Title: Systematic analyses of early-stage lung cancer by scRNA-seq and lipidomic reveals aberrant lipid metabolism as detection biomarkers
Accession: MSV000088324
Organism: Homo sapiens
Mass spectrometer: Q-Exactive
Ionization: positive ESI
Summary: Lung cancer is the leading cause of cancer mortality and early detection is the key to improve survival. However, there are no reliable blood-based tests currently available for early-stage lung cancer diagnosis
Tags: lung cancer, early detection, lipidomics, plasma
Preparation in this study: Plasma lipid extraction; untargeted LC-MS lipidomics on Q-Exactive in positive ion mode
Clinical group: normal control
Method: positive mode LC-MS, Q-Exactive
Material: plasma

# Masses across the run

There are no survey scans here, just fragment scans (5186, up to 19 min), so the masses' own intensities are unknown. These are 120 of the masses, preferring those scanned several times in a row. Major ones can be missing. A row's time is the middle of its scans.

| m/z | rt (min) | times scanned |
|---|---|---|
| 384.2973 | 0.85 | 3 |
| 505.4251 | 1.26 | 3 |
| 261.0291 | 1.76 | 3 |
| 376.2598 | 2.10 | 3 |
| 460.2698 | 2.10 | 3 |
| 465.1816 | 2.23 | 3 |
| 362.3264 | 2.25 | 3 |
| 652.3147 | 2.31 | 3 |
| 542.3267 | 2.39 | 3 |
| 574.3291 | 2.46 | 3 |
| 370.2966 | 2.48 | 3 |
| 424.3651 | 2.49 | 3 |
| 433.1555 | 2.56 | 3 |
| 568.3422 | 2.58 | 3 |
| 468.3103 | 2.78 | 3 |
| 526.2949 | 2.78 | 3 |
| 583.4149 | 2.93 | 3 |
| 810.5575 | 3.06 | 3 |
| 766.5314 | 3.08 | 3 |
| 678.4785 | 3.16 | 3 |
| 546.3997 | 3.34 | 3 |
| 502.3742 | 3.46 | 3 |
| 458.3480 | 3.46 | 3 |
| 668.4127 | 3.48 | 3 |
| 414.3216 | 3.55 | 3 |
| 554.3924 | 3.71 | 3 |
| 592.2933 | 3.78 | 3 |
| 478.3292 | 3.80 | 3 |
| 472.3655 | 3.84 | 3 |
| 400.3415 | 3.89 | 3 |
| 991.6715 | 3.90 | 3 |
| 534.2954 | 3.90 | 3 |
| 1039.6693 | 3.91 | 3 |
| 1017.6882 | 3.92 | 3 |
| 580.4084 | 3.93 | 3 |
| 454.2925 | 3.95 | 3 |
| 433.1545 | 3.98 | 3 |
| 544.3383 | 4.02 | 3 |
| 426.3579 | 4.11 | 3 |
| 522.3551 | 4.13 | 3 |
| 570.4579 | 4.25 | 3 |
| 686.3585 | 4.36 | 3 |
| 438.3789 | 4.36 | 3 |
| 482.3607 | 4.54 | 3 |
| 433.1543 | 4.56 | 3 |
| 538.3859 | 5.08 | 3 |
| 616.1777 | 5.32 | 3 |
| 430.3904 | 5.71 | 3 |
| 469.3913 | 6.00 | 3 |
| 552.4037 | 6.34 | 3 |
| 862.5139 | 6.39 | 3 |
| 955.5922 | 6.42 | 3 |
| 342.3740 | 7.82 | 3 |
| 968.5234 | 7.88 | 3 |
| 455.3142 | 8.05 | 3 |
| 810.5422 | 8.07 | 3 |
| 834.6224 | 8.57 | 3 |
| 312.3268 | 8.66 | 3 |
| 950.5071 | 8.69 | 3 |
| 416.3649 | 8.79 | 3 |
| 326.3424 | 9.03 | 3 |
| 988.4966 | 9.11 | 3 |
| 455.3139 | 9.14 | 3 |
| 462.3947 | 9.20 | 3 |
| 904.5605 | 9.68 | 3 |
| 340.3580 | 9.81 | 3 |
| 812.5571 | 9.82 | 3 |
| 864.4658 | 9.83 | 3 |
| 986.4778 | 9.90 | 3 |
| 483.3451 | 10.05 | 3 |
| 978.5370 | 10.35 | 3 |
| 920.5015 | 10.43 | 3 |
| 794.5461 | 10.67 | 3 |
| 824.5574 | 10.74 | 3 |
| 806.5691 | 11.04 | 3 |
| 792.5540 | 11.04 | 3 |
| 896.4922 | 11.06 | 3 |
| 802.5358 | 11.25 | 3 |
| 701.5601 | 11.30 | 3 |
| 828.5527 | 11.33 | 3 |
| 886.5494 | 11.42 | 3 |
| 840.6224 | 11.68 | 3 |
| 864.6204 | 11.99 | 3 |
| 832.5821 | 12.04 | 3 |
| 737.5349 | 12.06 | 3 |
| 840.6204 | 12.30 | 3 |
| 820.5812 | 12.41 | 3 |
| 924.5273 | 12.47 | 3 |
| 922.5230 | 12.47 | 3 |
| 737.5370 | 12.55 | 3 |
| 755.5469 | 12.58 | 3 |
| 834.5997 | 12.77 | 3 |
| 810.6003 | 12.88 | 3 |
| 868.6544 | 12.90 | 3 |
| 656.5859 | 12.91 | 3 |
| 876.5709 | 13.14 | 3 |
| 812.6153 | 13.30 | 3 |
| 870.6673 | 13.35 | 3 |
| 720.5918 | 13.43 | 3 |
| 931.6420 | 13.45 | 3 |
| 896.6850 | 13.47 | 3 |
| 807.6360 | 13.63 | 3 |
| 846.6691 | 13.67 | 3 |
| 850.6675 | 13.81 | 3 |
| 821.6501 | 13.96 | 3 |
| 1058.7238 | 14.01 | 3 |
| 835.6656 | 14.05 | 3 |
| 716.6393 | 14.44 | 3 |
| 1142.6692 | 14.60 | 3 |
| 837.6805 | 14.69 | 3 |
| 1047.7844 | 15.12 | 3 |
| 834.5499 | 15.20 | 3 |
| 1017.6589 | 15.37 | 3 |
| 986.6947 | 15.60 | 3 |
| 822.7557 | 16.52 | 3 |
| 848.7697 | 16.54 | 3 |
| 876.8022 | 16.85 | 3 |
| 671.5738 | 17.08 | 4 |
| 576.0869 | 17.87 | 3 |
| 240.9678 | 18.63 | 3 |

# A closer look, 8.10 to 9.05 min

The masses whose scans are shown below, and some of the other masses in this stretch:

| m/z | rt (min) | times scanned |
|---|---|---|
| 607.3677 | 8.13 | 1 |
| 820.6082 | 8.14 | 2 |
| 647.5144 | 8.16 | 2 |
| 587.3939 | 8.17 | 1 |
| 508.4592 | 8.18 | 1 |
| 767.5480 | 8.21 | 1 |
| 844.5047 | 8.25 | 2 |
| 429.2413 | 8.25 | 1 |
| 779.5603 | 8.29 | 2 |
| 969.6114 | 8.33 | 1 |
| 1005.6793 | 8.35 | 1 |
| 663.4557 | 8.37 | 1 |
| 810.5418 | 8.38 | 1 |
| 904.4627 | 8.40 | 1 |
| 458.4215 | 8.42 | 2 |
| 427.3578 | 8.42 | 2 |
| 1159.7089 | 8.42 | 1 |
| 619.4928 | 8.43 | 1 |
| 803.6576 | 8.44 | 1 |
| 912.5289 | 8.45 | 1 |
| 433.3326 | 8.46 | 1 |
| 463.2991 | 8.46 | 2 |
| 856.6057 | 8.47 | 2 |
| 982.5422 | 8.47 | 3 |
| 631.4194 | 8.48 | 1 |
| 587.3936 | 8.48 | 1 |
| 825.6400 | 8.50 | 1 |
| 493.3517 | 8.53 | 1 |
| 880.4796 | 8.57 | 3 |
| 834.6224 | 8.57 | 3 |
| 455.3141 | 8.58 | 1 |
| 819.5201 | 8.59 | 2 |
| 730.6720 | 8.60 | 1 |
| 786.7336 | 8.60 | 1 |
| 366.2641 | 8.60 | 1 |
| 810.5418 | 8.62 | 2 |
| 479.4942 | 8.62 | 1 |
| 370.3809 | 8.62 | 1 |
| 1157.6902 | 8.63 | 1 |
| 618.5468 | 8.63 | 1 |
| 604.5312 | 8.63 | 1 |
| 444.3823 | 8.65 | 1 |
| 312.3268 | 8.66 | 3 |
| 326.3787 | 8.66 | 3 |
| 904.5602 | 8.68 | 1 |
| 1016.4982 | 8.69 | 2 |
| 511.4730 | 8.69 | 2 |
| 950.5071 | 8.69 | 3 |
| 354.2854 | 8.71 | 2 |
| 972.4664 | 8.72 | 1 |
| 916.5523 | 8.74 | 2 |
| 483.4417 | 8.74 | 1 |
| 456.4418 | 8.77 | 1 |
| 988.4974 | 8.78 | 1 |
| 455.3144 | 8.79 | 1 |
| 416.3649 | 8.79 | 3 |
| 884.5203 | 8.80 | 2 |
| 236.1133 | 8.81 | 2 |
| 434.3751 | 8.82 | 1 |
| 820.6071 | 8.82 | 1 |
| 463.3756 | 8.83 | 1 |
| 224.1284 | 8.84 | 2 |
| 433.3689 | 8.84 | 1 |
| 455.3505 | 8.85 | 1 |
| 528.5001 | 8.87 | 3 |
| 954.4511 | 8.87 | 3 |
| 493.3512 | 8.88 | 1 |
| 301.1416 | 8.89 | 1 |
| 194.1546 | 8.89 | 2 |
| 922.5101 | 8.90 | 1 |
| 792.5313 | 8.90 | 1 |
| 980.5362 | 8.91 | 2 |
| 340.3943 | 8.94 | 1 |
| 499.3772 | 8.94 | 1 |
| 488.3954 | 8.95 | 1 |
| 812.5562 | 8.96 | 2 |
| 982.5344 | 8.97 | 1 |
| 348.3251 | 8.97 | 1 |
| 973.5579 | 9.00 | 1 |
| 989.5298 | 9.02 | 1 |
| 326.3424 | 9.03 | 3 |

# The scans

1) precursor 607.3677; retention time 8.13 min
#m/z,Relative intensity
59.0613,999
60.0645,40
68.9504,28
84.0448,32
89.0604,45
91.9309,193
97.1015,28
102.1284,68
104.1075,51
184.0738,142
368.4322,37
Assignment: Small ions: 104.1075 C5H14NO+, 102.1284 C6H16N+, 59.0613 C2H7N2+.

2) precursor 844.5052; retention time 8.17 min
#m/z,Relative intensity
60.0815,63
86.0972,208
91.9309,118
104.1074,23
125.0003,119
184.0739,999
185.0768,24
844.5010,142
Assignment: Small ions: 86.0972 C5H12N+, 60.0815 C3H10N+.

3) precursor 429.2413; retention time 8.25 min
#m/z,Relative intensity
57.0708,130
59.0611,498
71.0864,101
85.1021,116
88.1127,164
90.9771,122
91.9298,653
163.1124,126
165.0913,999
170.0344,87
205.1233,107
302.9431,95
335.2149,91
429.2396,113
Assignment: Small ions: 88.1127 C5H14N+, 85.1021 C6H13+, 71.0864 C5H11+, 59.0611 C2H7N2+, 57.0708 C4H9+.

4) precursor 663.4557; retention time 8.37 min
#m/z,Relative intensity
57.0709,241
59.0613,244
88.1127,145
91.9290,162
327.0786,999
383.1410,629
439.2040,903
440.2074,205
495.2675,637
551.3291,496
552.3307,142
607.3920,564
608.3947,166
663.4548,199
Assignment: Likely Tris(2,4-di-tert-butylphenyl)phosphate, CC(C)(C)c1ccc(OP(=O)(Oc2ccc(C(C)(C)C)cc2C(C)(C)C)Oc2ccc(C(C)(C)C)cc2C(C)(C)C)c(C(C)(C)C)c1 or a close isomer (C42H63O4P, [M+H]+).
Assigned peaks:
  57.0709: C4H9+
  327.0786: C18H16O4P+
  383.1410: C22H24O4P+
  439.2040: C26H32O4P+
  495.2675: C30H40O4P+
  551.3291: C34H48O4P+
  607.3920: C38H56O4P+ (C4H8 lost)
  663.4548: C42H64O4P+ precursor
Ranked candidates for C42H63O4P [M+H]+:
  Tris(2,4-di-tert-butylphenyl)phosphate, CC(C)(C)c1ccc(OP(=O)(Oc2ccc(C(C)(C)C)cc2C(C)(C)C)Oc2ccc(C(C)(C)C)cc2C(C)(C)C)c(C(C)(C)C)c1, p=42%
  none of these, p=58%

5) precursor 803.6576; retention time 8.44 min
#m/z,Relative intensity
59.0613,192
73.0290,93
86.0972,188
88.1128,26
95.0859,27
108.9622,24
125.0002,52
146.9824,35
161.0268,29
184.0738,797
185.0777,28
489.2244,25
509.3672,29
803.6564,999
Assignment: Small ions: 86.0972 C5H12N+, 73.0290 C3H5O2+, 59.0613 C2H7N2+.

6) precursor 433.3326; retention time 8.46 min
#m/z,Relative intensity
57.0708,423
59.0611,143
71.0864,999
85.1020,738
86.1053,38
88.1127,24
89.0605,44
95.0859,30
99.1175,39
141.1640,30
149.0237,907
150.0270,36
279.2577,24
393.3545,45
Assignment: C27H45O4+; most likely C27H44O4 as [M+H]+. No structure assigned.
Assigned peaks:
  57.0708: C4H9+
  71.0864: C5H11+
  85.1020: C6H13+
  149.0237: C8H5O3+
Ranked candidates for C27H44O4 [M+H]+:
  CC(C)CCCCCCCOC(=O)c1ccccc1C(=O)OCCCCCCC(C)C, p=14%
  2-O-decyl 1-O-nonyl benzene-1,2-dicarboxylate, CCCCCCCCCCOC(=O)c1ccccc1C(=O)OCCCCCCCCC, p=9%
  none of these, p=77%

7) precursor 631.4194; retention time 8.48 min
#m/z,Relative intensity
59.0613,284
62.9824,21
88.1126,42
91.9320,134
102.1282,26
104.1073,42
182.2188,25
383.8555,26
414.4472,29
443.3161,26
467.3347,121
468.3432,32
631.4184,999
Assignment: Small ions: 104.1073 C5H14NO+, 102.1282 C6H16N+, 88.1126 C5H14N+, 59.0613 C2H7N2+.

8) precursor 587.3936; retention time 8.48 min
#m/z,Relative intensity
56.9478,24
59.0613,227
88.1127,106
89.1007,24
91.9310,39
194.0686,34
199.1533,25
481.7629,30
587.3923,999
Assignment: Small ions: 88.1127 C5H14N+, 59.0613 C2H7N2+.

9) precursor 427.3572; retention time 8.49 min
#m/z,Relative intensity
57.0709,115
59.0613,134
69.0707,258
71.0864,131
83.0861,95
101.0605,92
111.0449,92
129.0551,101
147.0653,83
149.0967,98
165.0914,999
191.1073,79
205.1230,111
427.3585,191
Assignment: Tentatively CC(C)=CCCC(C)=CCCC(C)CCCC1(C)CCc2c(C)c(O)c(C)c(C)c2O1 or a related isomer (C29H46O2, [M+H]+). Class: Prenol lipids.
Assigned peaks:
  57.0709: C4H9+
  69.0707: C5H9+
  71.0864: C5H11+
  83.0861: C6H11+
  101.0605: C5H9O2+
  111.0449: C6H7O2+
  149.0967: C10H13O+
  165.0914: C10H13O2+
  191.1073: C12H15O2+
  205.1230: C13H17O2+
  427.3585: C29H47O2+ precursor
Ranked candidates for C29H46O2 [M+H]+:
  CC(C)=CCCC(C)=CCCC(C)CCCC1(C)CCc2c(C)c(O)c(C)c(C)c2O1, p=29%
  none of these, p=71%

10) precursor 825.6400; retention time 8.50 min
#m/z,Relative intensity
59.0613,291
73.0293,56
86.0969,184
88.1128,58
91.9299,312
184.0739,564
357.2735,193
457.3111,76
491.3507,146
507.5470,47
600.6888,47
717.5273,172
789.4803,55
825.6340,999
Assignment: Small ions: 88.1128 C5H14N+, 86.0969 C5H12N+, 73.0293 C3H5O2+, 59.0613 C2H7N2+.

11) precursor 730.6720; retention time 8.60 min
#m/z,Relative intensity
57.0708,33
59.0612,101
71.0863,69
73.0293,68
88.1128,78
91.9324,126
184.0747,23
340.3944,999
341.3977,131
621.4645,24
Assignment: Small ions: 88.1128 C5H14N+, 73.0293 C3H5O2+, 71.0863 C5H11+, 59.0612 C2H7N2+.

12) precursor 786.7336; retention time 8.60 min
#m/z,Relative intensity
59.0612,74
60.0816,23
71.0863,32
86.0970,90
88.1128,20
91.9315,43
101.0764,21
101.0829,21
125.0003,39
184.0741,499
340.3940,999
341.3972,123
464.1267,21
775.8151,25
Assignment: Small ions: 86.0970 C5H12N+, 59.0612 C2H7N2+.

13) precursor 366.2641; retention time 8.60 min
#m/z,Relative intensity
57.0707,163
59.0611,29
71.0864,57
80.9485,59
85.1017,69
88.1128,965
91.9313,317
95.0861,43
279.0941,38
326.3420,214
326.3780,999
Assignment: Best ion formula, uncertain: C21H36NO4+. Some main peaks are unassigned, so the spectrum may be mixed.

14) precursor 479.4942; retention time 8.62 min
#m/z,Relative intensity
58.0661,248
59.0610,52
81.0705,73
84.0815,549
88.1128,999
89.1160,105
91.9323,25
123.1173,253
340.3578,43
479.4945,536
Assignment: C31H63N2O+; most likely C31H62N2O as [M+H]+. No structure assigned.
Assigned peaks:
  58.0661: C3H8N+
  59.0610: C2H7N2+
  81.0705: C6H9+
  84.0815: C5H10N+
  88.1128: C5H14N+
  123.1173: C9H15+
  340.3578: C22H46NO+
  479.4945: C31H63N2O+ precursor
Ranked candidates for C31H62N2O [M+H]+:
  CCCCCCCCCCCCCCCCCCCCCC(=O)NC1CC(C)(C)NC(C)(C)C1 (in silico), p=20%
  none of these, p=80%

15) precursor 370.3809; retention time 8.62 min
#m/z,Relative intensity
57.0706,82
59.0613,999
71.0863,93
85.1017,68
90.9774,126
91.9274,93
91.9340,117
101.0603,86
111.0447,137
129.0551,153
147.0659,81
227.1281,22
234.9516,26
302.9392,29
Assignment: Small ions: 85.1017 C6H13+, 71.0863 C5H11+, 59.0613 C2H7N2+, 57.0706 C4H9+.

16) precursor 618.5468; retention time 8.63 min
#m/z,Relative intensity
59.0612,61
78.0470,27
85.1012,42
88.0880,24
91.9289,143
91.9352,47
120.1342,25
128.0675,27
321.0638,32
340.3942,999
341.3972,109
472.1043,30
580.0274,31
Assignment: Best ion formula, uncertain: C39H72NO4+.
Assigned peaks:
  85.1012: C6H13+
  340.3942: C23H50N+

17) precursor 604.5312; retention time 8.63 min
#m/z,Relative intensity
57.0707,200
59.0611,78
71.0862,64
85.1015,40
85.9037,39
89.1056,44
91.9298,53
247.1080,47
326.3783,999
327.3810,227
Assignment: Best ion formula, uncertain: C38H70NO4+.
Assigned peaks:
  57.0707: C4H9+
  71.0862: C5H11+
  326.3783: C22H48N+

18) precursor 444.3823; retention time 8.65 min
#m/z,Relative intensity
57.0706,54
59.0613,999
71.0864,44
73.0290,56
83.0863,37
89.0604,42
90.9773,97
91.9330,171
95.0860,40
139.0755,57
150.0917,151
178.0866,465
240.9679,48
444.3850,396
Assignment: Small ions: 73.0290 C3H5O2+, 59.0613 C2H7N2+, 57.0706 C4H9+.

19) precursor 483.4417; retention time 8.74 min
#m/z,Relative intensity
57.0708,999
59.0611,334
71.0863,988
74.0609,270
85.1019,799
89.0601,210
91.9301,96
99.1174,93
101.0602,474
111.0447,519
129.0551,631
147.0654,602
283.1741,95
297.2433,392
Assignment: C30H59O4+; most likely C30H58O4 as [M+H]+. No structure assigned. Class: Fatty Acyls.
Assigned peaks:
  57.0708: C4H9+
  71.0863: C5H11+
  85.1019: C6H13+
  99.1174: C7H15+
  101.0602: C5H9O2+
  111.0447: C6H7O2+
  129.0551: C6H9O3+
  147.0654: C6H11O4+
  297.2433: C18H33O3+
Ranked candidates for C30H58O4 [M+H]+:
  bis(10-methylundecyl) hexanedioate, CC(C)CCCCCCCCCOC(=O)CCCCC(=O)OCCCCCCCCCC(C)C, p=24%
  didodecyl hexanedioate, CCCCCCCCCCCCOC(=O)CCCCC(=O)OCCCCCCCCCCCC, p=9%
  bis(2-ethyldecyl) hexanedioate, CCCCCCCCC(CC)COC(=O)CCCCC(=O)OCC(CC)CCCCCCCC, p=5%
  bis(2-butyloctyl) hexanedioate, CCCCCCC(CCCC)COC(=O)CCCCC(=O)OCC(CCCC)CCCCCC, p=4%
  none of these, p=58%

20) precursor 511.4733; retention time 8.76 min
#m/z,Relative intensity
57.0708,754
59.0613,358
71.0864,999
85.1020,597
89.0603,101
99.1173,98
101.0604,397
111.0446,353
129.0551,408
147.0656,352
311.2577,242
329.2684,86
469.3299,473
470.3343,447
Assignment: Ion formula C32H63O4+; adduct and structure open.
Assigned peaks:
  57.0708: C4H9+
  71.0864: C5H11+
  85.1020: C6H13+
  99.1173: C7H15+
  101.0604: C5H9O2+
  111.0446: C6H7O2+
  129.0551: C6H9O3+
  147.0656: C6H11O4+
  311.2577: C19H35O3+
  329.2684: C19H37O4+

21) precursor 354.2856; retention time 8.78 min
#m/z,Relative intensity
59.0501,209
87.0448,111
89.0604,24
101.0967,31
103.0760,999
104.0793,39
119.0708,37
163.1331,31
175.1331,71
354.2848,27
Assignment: C17H40NO6+; most likely C17H36O6 as [M+NH4]+. No structure assigned.
Assigned peaks:
  59.0501: C3H7O+
  87.0448: C4H7O2+
  103.0760: C5H11O2+
  175.1331: C9H19O3+
  354.2848: C17H40NO6+ precursor
Ranked candidates for C17H36O6 [M+NH4]+:
  CCCCOCCOCCOCOCCOCCOCCCC, p=42%
  none of these, p=58%

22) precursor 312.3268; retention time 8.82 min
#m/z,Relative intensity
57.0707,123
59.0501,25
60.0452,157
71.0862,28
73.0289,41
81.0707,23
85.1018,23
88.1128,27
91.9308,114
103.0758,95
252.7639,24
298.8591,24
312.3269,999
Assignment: C20H42NO+; most likely C20H41NO as [M+H]+. No structure assigned.
Assigned peaks:
  57.0707: C4H9+
  59.0501: C3H7O+
  60.0452: C2H6NO+
  71.0862: C5H11+
  81.0707: C6H9+
  85.1018: C6H13+
  88.1128: C5H14N+
  312.3269: C20H42NO+ precursor
Ranked candidates for C20H41NO [M+H]+:
  N-octadecylacetamide, CCCCCCCCCCCCCCCCCCNC(C)=O, p=53%
  none of these, p=47%

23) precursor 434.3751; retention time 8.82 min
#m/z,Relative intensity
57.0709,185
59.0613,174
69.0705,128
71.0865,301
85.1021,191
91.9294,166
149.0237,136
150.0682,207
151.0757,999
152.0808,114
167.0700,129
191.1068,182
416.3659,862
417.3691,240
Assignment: Best ion formula, uncertain: C28H49O3+. The selected precursor is its M+1 isotope peak.

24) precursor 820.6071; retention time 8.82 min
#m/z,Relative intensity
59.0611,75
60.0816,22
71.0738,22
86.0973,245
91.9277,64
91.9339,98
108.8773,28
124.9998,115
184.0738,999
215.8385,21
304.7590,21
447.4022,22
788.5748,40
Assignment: Small ions: 86.0973 C5H12N+, 59.0611 C2H7N2+.

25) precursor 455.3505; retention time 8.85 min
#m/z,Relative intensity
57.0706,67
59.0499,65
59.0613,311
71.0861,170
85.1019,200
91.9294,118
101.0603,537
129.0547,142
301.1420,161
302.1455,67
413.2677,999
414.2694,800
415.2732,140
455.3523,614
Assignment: Ion formula C28H48NaO3+; adduct and structure open. Another ion of the same compound would help confirm this. Some main peaks are unassigned, so the spectrum may be mixed.

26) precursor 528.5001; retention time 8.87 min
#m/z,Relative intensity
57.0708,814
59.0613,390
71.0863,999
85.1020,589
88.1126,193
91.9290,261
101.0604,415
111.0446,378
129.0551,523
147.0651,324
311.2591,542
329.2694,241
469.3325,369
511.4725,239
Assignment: C32H66NO4+; most likely C32H62O4 as [M+NH4]+. No structure assigned. Class: Fatty Acyls.
Assigned peaks:
  57.0708: C4H9+
  71.0863: C5H11+
  85.1020: C6H13+
  101.0604: C5H9O2+
  111.0446: C6H7O2+
  129.0551: C6H9O3+
  147.0651: C6H11O4+
  329.2694: C19H37O4+
  511.4725: C32H63O4+ (NH3 lost)
Ranked candidates for C32H62O4 [M+NH4]+:
  bis(11-methyldodecyl) hexanedioate, CC(C)CCCCCCCCCCOC(=O)CCCCC(=O)OCCCCCCCCCCC(C)C, p=23%
  ditridecyl hexanedioate, CCCCCCCCCCCCCOC(=O)CCCCC(=O)OCCCCCCCCCCCCC, p=6%
  bis(3-butylnonyl) hexanedioate, CCCCCCC(CCCC)CCOC(=O)CCCCC(=O)OCCC(CCCC)CCCCCC, p=5%
  none of these, p=66%

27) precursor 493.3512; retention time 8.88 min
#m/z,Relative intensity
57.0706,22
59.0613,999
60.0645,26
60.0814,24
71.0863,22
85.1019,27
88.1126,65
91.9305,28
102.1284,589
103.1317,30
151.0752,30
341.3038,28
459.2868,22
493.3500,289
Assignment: Ion formula C27H50NaO6+; adduct and structure open. A better scan would help confirm this. Some main peaks are unassigned, so the spectrum may be mixed.

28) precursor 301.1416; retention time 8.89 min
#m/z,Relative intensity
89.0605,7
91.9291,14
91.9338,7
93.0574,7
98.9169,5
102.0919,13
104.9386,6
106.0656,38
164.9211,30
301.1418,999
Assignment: Small ions: 106.0656 C7H8N+, 89.0605 C4H9O2+.

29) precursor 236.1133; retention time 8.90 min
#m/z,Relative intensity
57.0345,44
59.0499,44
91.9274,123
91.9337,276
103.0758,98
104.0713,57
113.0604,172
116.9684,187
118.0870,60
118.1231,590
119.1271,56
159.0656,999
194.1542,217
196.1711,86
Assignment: Ion formula C9H18NO6+; adduct and structure open.
Assigned peaks:
  57.0345: C3H5O+
  59.0499: C3H7O+
  103.0758: C5H11O2+
  113.0604: C6H9O2+
  159.0656: C7H11O4+ (C2H7NO2 lost)

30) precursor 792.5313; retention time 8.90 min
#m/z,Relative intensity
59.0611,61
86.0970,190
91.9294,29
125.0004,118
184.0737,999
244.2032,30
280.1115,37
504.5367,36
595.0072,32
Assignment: Small ions: 86.0970 C5H12N+, 59.0611 C2H7N2+.

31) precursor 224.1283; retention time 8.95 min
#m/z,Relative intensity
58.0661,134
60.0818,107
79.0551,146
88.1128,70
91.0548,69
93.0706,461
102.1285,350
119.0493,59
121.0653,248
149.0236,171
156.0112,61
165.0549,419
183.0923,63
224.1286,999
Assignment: Ion formula C12H18NO3+; adduct and structure open.
Assigned peaks:
  58.0661: C3H8N+
  60.0818: C3H10N+
  79.0551: C6H7+
  88.1128: C5H14N+
  91.0548: C7H7+
  93.0706: C7H9+
  119.0493: C8H7O+
  121.0653: C8H9O+
  165.0549: C9H9O3+ (C3H9N lost)
  224.1286: C12H18NO3+ precursor

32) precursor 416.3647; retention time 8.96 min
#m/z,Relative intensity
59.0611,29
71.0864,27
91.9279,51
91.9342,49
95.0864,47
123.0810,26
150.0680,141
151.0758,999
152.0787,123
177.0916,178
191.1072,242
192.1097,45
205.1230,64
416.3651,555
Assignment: Formula candidates: C26H46N3O+ 0.18.

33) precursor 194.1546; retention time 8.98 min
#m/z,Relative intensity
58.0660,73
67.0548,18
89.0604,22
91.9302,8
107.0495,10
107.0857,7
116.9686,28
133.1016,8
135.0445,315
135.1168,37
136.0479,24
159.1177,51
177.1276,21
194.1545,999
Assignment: C12H20NO+; most likely C12H19NO as [M+H]+. No structure assigned.

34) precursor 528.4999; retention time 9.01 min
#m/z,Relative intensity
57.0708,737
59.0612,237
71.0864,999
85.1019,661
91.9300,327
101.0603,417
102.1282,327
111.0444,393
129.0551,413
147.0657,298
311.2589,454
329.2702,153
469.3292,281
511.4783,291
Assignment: Ion formula C32H66NO4+; adduct and structure open. Class: Fatty Acyls.
Assigned peaks:
  57.0708: C4H9+
  71.0864: C5H11+
  85.1019: C6H13+
  101.0603: C5H9O2+
  111.0444: C6H7O2+
  129.0551: C6H9O3+
  147.0657: C6H11O4+
  329.2702: C19H37O4+
  511.4783: C32H63O4+ (NH3 lost)

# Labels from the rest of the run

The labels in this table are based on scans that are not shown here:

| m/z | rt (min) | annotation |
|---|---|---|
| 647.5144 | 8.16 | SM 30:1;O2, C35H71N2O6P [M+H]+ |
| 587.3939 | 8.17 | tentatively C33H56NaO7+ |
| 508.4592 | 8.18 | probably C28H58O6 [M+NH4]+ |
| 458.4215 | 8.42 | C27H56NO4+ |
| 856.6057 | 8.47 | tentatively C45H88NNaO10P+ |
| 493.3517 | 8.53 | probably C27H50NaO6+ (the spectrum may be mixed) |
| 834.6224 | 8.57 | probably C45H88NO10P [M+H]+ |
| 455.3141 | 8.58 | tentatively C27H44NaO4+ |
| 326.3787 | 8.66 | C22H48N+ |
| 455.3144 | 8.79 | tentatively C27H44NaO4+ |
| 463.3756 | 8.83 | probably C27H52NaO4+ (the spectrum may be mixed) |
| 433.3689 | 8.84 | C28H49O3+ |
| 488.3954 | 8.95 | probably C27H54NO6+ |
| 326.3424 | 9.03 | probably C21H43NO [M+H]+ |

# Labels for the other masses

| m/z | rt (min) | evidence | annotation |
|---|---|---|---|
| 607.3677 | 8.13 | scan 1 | not assigned |
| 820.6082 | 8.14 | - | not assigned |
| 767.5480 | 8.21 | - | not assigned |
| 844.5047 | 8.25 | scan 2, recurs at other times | not assigned (perhaps background, or a peak's tail) |
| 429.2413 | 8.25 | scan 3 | not assigned |
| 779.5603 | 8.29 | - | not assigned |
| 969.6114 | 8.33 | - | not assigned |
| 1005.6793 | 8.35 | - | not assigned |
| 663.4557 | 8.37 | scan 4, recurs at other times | likely Tris(2,4-di-tert-butylphenyl)phosphate or an isomer, C42H63O4P [M+H]+, usually a lab contaminant (perhaps background, or a peak's tail) |
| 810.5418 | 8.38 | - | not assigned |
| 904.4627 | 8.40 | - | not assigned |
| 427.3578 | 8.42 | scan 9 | tentatively CC(C)=CCCC(C)=CCCC(C)CCCC1(C)CCc2c(C)c(O)c(C)c(C)c2O1 or an isomer, C29H46O2 [M+H]+ |
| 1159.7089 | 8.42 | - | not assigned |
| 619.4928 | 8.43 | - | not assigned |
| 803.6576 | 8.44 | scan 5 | not assigned |
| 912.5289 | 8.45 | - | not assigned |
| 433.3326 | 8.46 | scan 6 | probably C27H44O4 [M+H]+ |
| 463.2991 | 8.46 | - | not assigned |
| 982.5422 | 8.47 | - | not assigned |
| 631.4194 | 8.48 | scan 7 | not assigned |
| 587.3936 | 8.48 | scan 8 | not assigned |
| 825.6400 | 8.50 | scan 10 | not assigned |
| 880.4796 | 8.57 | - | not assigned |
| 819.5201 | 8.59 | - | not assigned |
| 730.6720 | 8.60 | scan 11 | not assigned |
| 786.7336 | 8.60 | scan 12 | not assigned |
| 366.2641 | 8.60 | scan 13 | tentatively C21H36NO4+ (the spectrum may be mixed) |
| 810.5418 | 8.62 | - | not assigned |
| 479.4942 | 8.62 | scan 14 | probably C31H62N2O [M+H]+ |
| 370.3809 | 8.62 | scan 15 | not assigned |
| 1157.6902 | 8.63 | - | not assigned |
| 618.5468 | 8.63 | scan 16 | tentatively C39H72NO4+ |
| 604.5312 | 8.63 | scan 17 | tentatively C38H70NO4+ |
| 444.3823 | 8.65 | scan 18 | not assigned |
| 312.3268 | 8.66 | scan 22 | probably C20H41NO [M+H]+ |
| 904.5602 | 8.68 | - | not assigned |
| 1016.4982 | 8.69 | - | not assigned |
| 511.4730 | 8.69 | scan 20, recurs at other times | C32H63O4+ (perhaps background, or a peak's tail) |
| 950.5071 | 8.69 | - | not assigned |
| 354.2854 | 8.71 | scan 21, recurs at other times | probably C17H36O6 [M+NH4]+ (perhaps background, or a peak's tail) |
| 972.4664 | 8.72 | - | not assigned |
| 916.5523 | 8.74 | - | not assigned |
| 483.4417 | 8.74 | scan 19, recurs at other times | probably C30H58O4 [M+H]+ (perhaps background, or a peak's tail) |
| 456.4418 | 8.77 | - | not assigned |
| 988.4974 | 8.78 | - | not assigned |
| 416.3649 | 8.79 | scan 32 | not assigned |
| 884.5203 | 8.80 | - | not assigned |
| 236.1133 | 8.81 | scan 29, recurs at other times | C9H18NO6+ (perhaps background, or a peak's tail) |
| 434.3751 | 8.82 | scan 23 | perhaps an isotope peak of C28H49O3+ |
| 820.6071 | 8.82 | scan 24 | not assigned |
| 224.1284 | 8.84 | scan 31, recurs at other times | C12H18NO3+ (perhaps background, or a peak's tail) |
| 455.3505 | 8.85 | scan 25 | probably C28H48NaO3+ (the spectrum may be mixed) |
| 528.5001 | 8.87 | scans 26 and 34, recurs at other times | probably C32H62O4 [M+NH4]+ (perhaps background, or a peak's tail) |
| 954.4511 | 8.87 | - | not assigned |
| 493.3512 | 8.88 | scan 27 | probably C27H50NaO6+ (the spectrum may be mixed) |
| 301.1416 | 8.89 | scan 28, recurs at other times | not assigned (perhaps background, or a peak's tail) |
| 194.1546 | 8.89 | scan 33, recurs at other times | probably C12H19NO [M+H]+ (perhaps background, or a peak's tail) |
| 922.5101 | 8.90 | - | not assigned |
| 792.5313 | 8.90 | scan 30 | not assigned |
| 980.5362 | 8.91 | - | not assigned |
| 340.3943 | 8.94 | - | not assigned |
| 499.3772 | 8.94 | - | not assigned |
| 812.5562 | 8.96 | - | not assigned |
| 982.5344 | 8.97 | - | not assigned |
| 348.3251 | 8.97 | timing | probably [M+Na]+ of the molecule that gives 326.3424 (C21H43NO) |
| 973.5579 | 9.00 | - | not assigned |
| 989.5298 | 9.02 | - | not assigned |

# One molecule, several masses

- At 9.03 min, 2 masses probably come from one molecule, C21H43NO: 326.3424 [M+H]+ and 348.3251 [M+Na]+.